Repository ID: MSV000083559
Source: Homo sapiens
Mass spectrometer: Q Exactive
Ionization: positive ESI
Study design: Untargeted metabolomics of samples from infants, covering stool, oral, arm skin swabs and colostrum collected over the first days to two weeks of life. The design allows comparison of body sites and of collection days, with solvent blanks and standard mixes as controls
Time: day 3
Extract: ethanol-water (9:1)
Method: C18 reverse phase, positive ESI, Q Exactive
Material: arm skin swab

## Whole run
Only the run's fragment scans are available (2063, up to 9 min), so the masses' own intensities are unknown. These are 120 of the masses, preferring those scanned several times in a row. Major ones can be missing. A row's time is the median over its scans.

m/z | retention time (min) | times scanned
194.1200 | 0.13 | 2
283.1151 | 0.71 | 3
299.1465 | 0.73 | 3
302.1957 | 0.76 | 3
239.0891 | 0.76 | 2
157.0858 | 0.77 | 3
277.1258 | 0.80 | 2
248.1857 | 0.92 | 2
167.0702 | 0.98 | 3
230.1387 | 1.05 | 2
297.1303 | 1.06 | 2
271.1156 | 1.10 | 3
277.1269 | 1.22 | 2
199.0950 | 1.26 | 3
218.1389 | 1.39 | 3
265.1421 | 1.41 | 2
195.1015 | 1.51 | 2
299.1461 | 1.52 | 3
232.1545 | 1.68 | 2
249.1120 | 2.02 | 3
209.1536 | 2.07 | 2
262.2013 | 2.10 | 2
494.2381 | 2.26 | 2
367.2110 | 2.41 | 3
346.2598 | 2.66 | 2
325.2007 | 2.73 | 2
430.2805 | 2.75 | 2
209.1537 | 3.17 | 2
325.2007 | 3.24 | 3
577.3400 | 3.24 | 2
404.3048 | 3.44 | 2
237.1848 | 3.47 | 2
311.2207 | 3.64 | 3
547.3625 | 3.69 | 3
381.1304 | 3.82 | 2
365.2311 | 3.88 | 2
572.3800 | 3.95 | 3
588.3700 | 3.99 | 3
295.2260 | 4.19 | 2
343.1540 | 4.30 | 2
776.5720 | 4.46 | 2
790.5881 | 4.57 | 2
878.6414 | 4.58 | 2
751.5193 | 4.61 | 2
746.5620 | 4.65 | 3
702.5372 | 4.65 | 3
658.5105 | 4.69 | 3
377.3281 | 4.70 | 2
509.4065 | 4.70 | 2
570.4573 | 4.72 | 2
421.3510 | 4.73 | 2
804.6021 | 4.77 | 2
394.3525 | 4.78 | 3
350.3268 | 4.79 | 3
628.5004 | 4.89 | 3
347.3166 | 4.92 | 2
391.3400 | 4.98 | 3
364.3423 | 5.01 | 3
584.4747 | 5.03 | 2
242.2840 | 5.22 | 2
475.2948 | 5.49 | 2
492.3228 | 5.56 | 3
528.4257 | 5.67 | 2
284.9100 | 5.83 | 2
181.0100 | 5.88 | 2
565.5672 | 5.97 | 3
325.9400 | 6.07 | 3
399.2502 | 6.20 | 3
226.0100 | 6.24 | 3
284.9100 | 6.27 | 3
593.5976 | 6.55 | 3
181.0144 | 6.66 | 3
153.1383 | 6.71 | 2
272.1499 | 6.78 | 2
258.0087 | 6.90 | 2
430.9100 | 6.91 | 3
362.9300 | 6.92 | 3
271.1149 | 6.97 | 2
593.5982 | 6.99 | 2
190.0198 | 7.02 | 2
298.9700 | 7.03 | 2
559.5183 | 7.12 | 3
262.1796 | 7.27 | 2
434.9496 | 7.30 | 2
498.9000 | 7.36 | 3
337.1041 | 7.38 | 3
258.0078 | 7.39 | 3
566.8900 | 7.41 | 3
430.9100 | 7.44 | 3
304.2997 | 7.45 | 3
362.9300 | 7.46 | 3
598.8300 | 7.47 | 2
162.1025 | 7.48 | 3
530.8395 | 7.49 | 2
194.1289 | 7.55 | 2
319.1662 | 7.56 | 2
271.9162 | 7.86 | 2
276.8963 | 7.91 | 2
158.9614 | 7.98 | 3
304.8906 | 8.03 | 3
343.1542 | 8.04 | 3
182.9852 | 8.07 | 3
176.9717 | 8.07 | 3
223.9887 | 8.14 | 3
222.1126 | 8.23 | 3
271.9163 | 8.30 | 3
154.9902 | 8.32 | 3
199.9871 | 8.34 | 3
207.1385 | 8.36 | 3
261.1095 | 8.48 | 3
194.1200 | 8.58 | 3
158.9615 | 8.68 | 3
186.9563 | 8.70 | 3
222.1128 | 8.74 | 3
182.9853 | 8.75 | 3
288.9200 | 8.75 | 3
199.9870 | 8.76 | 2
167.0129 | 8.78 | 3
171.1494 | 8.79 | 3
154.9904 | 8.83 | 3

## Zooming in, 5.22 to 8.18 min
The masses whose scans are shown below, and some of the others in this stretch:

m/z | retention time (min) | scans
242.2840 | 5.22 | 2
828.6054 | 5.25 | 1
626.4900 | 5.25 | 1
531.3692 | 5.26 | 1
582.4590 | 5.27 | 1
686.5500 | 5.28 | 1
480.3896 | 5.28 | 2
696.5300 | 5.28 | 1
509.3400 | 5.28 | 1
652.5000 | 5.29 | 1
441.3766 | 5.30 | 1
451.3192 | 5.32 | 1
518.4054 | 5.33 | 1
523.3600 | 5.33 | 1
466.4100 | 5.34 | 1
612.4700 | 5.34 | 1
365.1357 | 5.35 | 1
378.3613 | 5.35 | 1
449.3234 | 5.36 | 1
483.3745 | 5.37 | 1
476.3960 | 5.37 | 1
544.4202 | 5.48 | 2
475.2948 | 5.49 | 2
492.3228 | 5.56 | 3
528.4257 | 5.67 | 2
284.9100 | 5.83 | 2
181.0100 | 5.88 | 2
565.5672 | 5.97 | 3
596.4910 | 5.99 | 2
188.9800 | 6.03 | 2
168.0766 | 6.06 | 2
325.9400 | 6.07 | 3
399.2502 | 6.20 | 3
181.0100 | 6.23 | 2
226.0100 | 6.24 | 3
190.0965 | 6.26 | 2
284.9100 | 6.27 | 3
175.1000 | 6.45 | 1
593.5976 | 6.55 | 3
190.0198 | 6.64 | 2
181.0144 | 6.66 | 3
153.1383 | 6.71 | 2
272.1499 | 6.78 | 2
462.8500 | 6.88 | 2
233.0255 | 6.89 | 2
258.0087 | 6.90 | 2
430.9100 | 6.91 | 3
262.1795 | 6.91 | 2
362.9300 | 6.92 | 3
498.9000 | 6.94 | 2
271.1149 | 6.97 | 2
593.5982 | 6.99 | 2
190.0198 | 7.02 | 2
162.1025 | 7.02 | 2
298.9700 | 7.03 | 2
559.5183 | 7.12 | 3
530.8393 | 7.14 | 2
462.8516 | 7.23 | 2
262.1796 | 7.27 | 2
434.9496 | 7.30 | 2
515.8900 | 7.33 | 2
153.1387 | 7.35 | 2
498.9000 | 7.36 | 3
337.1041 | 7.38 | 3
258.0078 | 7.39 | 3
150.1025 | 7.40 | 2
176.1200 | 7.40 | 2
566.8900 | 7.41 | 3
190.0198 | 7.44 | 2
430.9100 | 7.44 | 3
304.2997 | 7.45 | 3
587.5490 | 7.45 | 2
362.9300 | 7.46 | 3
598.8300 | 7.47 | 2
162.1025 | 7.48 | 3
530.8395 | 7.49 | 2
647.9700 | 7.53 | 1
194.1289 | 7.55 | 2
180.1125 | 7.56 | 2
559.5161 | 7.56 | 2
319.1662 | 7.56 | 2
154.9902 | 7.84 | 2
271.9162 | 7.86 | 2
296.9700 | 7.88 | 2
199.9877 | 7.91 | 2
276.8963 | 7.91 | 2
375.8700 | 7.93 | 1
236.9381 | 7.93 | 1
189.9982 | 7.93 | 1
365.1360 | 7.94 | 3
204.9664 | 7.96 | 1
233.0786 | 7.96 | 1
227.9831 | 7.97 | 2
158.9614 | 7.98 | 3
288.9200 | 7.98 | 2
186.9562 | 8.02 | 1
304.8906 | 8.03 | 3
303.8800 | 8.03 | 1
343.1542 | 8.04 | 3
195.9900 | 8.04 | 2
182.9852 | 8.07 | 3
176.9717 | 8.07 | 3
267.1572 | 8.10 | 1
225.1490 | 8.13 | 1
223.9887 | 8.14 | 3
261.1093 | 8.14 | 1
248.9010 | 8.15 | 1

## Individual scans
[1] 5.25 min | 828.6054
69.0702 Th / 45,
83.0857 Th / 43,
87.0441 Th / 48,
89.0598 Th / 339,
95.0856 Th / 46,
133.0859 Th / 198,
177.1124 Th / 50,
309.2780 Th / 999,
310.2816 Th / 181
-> [M+NH4]+ of C42H82O14; a weak lead is CCCCCCCCC=CCCCCCCCC(=O)OCCOCCOCCOCCOCCOCCOCCOCCOCCOCCOCCOCCO or something close to it.
Peak assignments:
309.2780 = C20H37O2+
177.1124 = C8H17O4+
133.0859 = C6H13O3+
95.0856 = C7H11+
89.0598 = C4H9O2+
87.0441 = C4H7O2+
83.0857 = C6H11+
69.0702 = C5H9+

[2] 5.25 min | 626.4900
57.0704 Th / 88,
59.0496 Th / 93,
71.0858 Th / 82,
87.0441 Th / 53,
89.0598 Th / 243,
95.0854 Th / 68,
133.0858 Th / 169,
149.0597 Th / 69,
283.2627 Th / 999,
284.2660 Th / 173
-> By mass alone: 95.0854 C7H11+, 89.0598 C4H9O2+, 87.0441 C4H7O2+, 71.0858 C5H11+, 59.0496 C3H7O+, 57.0704 C4H9+.

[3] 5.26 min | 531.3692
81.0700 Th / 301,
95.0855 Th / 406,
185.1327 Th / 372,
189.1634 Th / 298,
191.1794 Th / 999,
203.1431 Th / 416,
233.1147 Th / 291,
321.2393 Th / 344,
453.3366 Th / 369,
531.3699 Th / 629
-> By mass alone: 95.0855 C7H11+, 81.0700 C6H9+.

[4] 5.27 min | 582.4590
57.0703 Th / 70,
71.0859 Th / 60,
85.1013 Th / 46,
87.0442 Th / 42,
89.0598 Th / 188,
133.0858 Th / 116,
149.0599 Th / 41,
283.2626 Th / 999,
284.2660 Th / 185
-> [M+NH4]+ of C30H60O9; probably CCCCCCCCCCCCCCCC(=O)OCCOCCOCCOCCOCCOCCOCCO or a near isomer.
Peak assignments:
283.2626 = C18H35O2+
149.0599 = C9H9O2+
133.0858 = C6H13O3+
89.0598 = C4H9O2+
87.0442 = C4H7O2+
85.1013 = C6H13+
71.0859 = C5H11+
57.0703 = C4H9+

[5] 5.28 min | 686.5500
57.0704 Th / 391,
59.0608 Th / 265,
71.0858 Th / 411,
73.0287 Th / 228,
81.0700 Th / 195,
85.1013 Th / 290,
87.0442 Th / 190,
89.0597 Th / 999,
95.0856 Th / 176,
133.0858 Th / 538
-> By mass alone: 95.0856 C7H11+, 89.0597 C4H9O2+, 87.0442 C4H7O2+, 85.1013 C6H13+, 81.0700 C6H9+, 73.0287 C3H5O2+, 71.0858 C5H11+, 59.0608 C2H7N2+, 57.0704 C4H9+.

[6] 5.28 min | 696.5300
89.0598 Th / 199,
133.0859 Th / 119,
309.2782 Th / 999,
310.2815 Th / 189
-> [M+NH4]+ of C36H70O11; a weak lead is CCCCCCCCC=CCCCCCCCC(=O)OCCOCCOCCOCCOCCOCCOCCOCCOCCO or something close to it. Class: Fatty Acyls.
Peak assignments:
309.2782 = C20H37O2+
133.0859 = C6H13O3+
89.0598 = C4H9O2+

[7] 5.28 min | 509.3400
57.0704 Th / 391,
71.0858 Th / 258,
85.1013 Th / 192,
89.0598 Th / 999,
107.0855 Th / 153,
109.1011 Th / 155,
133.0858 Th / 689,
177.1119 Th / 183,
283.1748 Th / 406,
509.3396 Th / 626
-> By mass alone: 109.1011 C8H13+, 107.0855 C8H11+, 89.0598 C4H9O2+, 85.1013 C6H13+, 71.0858 C5H11+, 57.0704 C4H9+.

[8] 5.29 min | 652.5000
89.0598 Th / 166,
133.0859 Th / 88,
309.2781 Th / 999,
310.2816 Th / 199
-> [M+NH4]+ of C34H66O10; a weak lead is CCCCCCCCC=CCCCCCCCC(=O)OCCOCCOCCOCCOCCOCCOCCOCCO or something close to it. Class: Fatty Acyls.
Peak assignments:
309.2781 = C20H37O2+

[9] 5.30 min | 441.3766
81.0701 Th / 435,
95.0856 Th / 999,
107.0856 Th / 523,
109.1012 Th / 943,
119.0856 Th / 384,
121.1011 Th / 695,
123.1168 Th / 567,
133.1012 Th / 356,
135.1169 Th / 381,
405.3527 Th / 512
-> By mass alone: 135.1169 C10H15+, 133.1012 C10H13+, 123.1168 C9H15+, 121.1011 C9H13+, 119.0856 C9H11+, 109.1012 C8H13+, 107.0856 C8H11+, 95.0856 C7H11+, 81.0701 C6H9+. Ranked ion formulas (unconfirmed): C27H53O2S+ 0.10.

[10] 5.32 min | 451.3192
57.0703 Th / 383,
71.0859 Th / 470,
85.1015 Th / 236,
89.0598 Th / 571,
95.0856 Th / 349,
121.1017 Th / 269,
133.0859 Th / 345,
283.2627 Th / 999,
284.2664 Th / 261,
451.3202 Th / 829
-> By mass alone: 121.1017 C9H13+, 95.0856 C7H11+, 89.0598 C4H9O2+, 85.1015 C6H13+, 71.0859 C5H11+, 57.0703 C4H9+. Ranked ion formulas (unconfirmed): C25H43N2O5+ 0.18.

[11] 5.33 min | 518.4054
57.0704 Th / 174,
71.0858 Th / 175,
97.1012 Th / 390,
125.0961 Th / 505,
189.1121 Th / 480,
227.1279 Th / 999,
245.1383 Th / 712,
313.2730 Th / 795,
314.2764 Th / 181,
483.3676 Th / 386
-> Ion formula probably C28H56NO7+.
Peak assignments:
483.3676 = C28H51O6+ (H2O + NH3 lost)
313.2730 = C19H37O3+
245.1383 = C12H21O5+
227.1279 = C12H19O4+
189.1121 = C9H17O4+
125.0961 = C8H13O+
97.1012 = C7H13+
71.0858 = C5H11+
57.0704 = C4H9+

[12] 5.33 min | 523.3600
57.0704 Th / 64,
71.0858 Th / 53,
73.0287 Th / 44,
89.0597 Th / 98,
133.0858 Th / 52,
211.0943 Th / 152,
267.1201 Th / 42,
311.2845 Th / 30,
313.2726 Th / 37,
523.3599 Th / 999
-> Ion formula probably C28H52NaO7+.
Peak assignments:
523.3599 = precursor
313.2726 = C19H37O3+
267.1201 = C12H20NaO5+
211.0943 = C9H16NaO4+
73.0287 = C3H5O2+
71.0858 = C5H11+
57.0704 = C4H9+

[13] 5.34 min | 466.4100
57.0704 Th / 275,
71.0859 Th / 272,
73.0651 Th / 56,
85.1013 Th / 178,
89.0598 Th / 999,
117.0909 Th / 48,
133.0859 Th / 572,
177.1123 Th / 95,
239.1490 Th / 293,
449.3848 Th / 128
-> [M+NH4]+ of C25H52O6; a weak lead is CCCCCCCCCCCCCCCOCCOCCOCCOCCOCCO or something close to it. Class: Organooxygen compounds.
Peak assignments:
449.3848 = C25H53O6+ (NH3 lost)
239.1490 = C10H23O6+
117.0909 = C6H13O2+
85.1013 = C6H13+
73.0651 = C4H9O+
71.0859 = C5H11+
57.0704 = C4H9+

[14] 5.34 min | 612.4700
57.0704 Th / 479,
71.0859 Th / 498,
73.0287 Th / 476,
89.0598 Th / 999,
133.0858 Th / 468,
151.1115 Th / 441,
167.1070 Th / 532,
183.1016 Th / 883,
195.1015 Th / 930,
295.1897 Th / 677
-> Likely formula C31H62O10 ([M+NH4]+, ion C31H66NO10+). A better scan would help confirm this.
Peak assignments:
295.1897 = C17H27O4+
195.1015 = C11H15O3+
183.1016 = C10H15O3+
167.1070 = C10H15O2+
151.1115 = C10H15O+
133.0858 = C6H13O3+
89.0598 = C4H9O2+
73.0287 = C3H5O2+
71.0859 = C5H11+
57.0704 = C4H9+

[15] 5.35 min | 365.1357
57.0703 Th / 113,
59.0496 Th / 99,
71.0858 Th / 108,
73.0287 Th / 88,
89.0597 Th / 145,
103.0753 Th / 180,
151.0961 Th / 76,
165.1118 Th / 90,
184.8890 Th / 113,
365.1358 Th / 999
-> Ion formula probably C20H22NaO5+.
Peak assignments:
365.1358 = precursor
151.0961 = C6H15O4+
103.0753 = C5H11O2+
73.0287 = C3H5O2+
71.0858 = C5H11+
59.0496 = C3H7O+
57.0703 = C4H9+

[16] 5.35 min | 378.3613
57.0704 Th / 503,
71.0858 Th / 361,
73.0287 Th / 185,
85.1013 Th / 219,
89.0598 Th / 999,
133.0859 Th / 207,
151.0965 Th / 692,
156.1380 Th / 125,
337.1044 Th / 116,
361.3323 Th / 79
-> By mass alone: 89.0598 C4H9O2+, 85.1013 C6H13+, 73.0287 C3H5O2+, 71.0858 C5H11+, 57.0704 C4H9+.

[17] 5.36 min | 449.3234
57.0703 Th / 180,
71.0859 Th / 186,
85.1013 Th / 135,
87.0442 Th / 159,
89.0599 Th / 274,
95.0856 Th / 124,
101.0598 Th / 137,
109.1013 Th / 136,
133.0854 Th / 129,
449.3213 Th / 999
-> Ion formula probably C25H46NaO5+.
Peak assignments:
449.3213 = precursor
109.1013 = C8H13+
101.0598 = C5H9O2+
95.0856 = C7H11+
87.0442 = C4H7O2+
85.1013 = C6H13+
71.0859 = C5H11+
57.0703 = C4H9+

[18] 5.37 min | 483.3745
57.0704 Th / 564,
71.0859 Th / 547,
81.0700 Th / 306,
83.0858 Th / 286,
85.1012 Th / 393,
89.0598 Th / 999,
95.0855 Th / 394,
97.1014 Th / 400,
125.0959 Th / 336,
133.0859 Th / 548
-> By mass alone: 97.1014 C7H13+, 95.0855 C7H11+, 89.0598 C4H9O2+, 85.1012 C6H13+, 83.0858 C6H11+, 81.0700 C6H9+, 71.0859 C5H11+, 57.0704 C4H9+.

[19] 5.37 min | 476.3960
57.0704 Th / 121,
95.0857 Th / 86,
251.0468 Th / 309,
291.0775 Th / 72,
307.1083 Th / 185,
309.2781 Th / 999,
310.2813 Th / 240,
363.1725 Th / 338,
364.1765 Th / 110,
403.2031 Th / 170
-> Ion formula C26H54NO6+; adduct and structure open. Much of the strong signal is not assigned to this ion.

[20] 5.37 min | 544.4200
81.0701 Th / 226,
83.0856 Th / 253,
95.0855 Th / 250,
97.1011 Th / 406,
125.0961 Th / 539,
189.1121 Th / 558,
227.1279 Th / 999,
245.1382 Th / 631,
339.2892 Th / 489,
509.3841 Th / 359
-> Ion formula probably C30H58NO7+.
Peak assignments:
509.3841 = C30H53O6+ (H2O + NH3 lost)
339.2892 = C21H39O3+
245.1382 = C12H21O5+
227.1279 = C12H19O4+
189.1121 = C9H17O4+
125.0961 = C8H13O+
97.1011 = C7H13+
95.0855 = C7H11+
83.0856 = C6H11+
81.0701 = C6H9+

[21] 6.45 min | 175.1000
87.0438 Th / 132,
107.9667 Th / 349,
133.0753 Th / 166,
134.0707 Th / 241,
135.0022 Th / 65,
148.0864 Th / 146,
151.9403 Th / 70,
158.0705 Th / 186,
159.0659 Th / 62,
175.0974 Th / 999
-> Ion formula probably C9H11N4+.
Peak assignments:
175.0974 = precursor
159.0659 = C8H7N4+ (CH4 lost)
158.0705 = C9H8N3+ (NH3 lost)
148.0864 = C8H10N3+ (HCN lost)
134.0707 = C7H8N3+ (C2H3N lost)
133.0753 = C8H9N2+ (CH2N2 lost)

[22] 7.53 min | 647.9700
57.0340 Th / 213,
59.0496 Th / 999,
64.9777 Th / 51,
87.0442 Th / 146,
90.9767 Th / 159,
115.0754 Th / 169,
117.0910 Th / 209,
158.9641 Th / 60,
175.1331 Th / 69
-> By mass alone: 87.0442 C4H7O2+, 59.0496 C3H7O+, 57.0340 C3H5O+.

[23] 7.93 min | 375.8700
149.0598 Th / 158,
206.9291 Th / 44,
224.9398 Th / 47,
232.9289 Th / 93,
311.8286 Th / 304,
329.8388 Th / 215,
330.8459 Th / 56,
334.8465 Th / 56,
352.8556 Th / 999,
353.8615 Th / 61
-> Likely inorganic or metal-containing ion.

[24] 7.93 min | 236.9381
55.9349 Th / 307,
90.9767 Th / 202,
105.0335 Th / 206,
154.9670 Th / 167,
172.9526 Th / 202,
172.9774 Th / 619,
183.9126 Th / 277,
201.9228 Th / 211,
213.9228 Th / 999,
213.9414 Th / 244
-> Likely inorganic or metal-containing ion.

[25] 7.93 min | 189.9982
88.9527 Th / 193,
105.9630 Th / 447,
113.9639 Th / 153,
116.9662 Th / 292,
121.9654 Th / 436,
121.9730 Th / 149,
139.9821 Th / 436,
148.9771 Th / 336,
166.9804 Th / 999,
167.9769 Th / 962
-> Likely inorganic or metal-containing ion.

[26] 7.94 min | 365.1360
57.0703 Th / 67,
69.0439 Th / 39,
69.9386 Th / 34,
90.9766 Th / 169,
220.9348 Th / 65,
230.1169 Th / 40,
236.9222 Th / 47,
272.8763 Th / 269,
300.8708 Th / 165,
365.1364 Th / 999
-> Ion formula probably C20H22NaO5+. Another ion of the same compound would help confirm this.

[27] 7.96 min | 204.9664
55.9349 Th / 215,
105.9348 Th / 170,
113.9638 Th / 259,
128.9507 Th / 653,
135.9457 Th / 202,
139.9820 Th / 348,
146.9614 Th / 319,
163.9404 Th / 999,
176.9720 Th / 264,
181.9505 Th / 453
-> Likely inorganic or metal-containing ion.

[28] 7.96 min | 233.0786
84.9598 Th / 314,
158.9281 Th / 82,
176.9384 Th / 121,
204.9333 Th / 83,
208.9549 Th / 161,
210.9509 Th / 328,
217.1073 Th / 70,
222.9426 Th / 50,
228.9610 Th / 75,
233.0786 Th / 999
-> Ion formula C11H14NaO4+; adduct and structure open. Another ion of the same compound would help confirm this.

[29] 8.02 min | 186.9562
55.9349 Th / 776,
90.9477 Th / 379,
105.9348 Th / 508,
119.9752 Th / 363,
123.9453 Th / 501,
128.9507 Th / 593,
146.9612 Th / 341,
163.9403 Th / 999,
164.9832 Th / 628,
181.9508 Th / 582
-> Likely inorganic or metal-containing ion.

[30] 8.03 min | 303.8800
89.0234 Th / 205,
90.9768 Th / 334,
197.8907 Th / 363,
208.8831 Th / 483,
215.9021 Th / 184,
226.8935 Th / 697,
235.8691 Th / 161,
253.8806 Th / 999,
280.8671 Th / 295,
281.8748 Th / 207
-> Likely inorganic or metal-containing ion.

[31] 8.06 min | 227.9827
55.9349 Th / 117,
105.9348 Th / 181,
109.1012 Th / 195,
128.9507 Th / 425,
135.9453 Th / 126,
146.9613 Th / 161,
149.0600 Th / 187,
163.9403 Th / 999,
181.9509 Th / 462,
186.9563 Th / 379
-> Likely inorganic or metal-containing ion.

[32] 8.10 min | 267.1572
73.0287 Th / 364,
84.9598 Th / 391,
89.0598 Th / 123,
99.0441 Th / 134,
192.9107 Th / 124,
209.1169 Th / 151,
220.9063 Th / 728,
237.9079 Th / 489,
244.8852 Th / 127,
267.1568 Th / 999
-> By mass alone: 89.0598 C4H9O2+, 73.0287 C3H5O2+.

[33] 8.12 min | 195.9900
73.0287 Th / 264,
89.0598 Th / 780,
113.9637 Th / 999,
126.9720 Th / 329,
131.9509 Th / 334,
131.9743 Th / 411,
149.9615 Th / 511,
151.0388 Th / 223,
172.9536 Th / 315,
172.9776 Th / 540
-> Likely inorganic or metal-containing ion.

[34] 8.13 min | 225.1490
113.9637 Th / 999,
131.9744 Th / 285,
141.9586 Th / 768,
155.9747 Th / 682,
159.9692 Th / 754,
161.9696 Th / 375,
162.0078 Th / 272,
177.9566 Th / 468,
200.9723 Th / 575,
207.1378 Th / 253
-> Ion formula C13H21O3+; adduct and structure open. A better scan would help confirm this. Much of the strong signal is not assigned to this ion.

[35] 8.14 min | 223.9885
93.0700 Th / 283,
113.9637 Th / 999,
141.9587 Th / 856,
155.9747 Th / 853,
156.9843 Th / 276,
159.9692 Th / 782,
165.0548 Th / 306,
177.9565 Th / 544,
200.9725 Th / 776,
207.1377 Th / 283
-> Likely inorganic or metal-containing ion.

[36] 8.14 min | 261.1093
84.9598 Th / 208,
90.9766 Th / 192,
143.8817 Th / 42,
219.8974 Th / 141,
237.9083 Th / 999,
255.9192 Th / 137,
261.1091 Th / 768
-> Ion formula C13H18NaO4+; adduct and structure open. Another ion of the same compound would help confirm this. Much of the strong signal is not assigned to this ion.

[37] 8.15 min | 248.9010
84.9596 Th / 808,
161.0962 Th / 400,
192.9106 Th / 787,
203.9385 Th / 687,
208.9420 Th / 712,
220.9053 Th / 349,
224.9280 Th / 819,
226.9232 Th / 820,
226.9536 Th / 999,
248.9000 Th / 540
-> Likely inorganic or metal-containing ion.

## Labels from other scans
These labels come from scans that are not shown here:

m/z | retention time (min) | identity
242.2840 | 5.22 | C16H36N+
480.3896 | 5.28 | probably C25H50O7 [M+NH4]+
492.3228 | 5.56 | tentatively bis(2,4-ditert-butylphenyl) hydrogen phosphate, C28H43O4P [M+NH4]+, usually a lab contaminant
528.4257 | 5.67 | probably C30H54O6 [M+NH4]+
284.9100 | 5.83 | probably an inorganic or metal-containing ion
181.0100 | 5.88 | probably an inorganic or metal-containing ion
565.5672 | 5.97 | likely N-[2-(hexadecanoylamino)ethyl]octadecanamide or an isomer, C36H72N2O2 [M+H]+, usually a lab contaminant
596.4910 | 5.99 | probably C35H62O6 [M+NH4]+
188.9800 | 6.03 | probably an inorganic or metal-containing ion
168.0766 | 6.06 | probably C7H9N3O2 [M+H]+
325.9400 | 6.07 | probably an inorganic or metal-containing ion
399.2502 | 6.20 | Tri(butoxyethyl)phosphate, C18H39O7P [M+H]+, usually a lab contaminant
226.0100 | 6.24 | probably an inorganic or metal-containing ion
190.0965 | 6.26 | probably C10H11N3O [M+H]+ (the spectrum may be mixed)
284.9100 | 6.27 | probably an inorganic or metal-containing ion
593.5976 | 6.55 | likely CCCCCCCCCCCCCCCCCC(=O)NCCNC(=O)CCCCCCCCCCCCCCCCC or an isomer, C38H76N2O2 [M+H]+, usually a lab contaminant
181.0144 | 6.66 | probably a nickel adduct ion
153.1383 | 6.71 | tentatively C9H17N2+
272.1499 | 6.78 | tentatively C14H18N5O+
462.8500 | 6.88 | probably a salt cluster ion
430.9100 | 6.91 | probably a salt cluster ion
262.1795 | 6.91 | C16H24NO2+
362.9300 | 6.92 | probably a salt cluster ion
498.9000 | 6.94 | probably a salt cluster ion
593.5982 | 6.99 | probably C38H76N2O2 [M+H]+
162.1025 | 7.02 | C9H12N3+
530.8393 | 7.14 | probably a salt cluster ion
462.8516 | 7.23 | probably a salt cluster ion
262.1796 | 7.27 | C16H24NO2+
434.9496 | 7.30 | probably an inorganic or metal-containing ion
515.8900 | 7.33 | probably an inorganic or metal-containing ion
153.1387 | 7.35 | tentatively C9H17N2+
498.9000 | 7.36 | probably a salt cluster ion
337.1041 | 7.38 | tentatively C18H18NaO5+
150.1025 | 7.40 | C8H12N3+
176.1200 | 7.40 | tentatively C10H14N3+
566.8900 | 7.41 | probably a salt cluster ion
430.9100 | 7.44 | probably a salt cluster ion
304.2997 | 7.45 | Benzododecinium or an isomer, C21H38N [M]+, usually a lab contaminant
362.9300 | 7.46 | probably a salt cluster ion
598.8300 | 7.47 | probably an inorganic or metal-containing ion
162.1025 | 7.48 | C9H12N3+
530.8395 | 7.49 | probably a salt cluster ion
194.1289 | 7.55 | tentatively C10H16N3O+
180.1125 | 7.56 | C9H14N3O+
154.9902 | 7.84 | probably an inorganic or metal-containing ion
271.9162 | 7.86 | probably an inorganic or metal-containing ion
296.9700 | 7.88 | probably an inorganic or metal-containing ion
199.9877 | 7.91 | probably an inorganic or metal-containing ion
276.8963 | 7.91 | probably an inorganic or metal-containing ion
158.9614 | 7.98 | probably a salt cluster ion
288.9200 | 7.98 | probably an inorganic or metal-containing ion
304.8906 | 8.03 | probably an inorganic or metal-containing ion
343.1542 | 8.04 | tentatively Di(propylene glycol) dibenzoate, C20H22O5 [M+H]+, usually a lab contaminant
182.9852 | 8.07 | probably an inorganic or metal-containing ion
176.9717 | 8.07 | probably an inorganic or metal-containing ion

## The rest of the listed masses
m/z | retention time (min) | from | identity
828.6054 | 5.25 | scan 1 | tentatively CCCCCCCCC=CCCCCCCCC(=O)OCCOCCOCCOCCOCCOCCOCCOCCOCCOCCOCCOCCO or an isomer, C42H82O14 [M+NH4]+, usually a lab contaminant
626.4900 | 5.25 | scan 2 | no label
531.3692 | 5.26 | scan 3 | no label
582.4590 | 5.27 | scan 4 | likely CCCCCCCCCCCCCCCC(=O)OCCOCCOCCOCCOCCOCCOCCO or an isomer, C30H60O9 [M+NH4]+, usually a lab contaminant
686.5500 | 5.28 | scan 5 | no label
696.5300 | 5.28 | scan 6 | tentatively CCCCCCCCC=CCCCCCCCC(=O)OCCOCCOCCOCCOCCOCCOCCOCCOCCO or an isomer, C36H70O11 [M+NH4]+, usually a lab contaminant
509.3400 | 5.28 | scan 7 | no label
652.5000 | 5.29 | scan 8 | tentatively CCCCCCCCC=CCCCCCCCC(=O)OCCOCCOCCOCCOCCOCCOCCOCCO or an isomer, C34H66O10 [M+NH4]+, usually a lab contaminant
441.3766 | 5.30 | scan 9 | no label
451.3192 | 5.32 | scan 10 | no label
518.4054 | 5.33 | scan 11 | tentatively C28H56NO7+
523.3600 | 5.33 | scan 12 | tentatively C28H52NaO7+
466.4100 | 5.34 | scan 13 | tentatively CCCCCCCCCCCCCCCOCCOCCOCCOCCOCCO or an isomer, C25H52O6 [M+NH4]+, usually a lab contaminant
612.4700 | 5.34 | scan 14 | probably C31H62O10 [M+NH4]+
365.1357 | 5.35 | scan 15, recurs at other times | tentatively C20H22NaO5+ (perhaps background, or a peak's tail)
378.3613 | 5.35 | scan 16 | no label
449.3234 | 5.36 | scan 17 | tentatively C25H46NaO5+
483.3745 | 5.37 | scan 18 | no label
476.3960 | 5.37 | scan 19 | probably C26H54NO6+ (the spectrum may be mixed)
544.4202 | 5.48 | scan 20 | tentatively C30H58NO7+
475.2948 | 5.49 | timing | probably [M+H]+ of the molecule that gives 492.3228 (C28H43O4P), usually a lab contaminant
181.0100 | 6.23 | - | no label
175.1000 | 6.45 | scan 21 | tentatively C9H11N4+
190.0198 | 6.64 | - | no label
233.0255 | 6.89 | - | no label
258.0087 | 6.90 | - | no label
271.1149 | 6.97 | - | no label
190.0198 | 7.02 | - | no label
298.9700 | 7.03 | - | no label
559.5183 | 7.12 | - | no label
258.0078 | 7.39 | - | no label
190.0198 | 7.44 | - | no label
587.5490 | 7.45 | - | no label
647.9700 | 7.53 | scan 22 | no label
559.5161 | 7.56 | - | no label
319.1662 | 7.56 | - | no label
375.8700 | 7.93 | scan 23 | probably an inorganic or metal-containing ion
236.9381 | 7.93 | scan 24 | probably an inorganic or metal-containing ion
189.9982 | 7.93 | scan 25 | probably an inorganic or metal-containing ion
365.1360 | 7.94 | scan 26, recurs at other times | tentatively C20H22NaO5+ (perhaps background, or a peak's tail)
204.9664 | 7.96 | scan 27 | probably an inorganic or metal-containing ion
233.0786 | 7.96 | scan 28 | probably C11H14NaO4+
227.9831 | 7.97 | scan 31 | probably an inorganic or metal-containing ion
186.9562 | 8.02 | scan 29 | probably an inorganic or metal-containing ion
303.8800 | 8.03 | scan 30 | probably an inorganic or metal-containing ion
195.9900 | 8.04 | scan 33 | probably an inorganic or metal-containing ion
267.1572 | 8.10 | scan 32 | no label
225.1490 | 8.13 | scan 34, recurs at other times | probably C13H21O3+ (the spectrum may be mixed) (perhaps background, or a peak's tail)
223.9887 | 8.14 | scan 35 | probably an inorganic or metal-containing ion
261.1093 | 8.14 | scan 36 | probably C13H18NaO4+ (the spectrum may be mixed)
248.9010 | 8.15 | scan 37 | probably an inorganic or metal-containing ion

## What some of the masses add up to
- At 5.56 min, 2 masses probably come from one molecule, tentatively bis(2,4-ditert-butylphenyl) hydrogen phosphate (C28H43O4P), usually a lab contaminant: 492.3228 [M+NH4]+ and 475.2948 [M+H]+.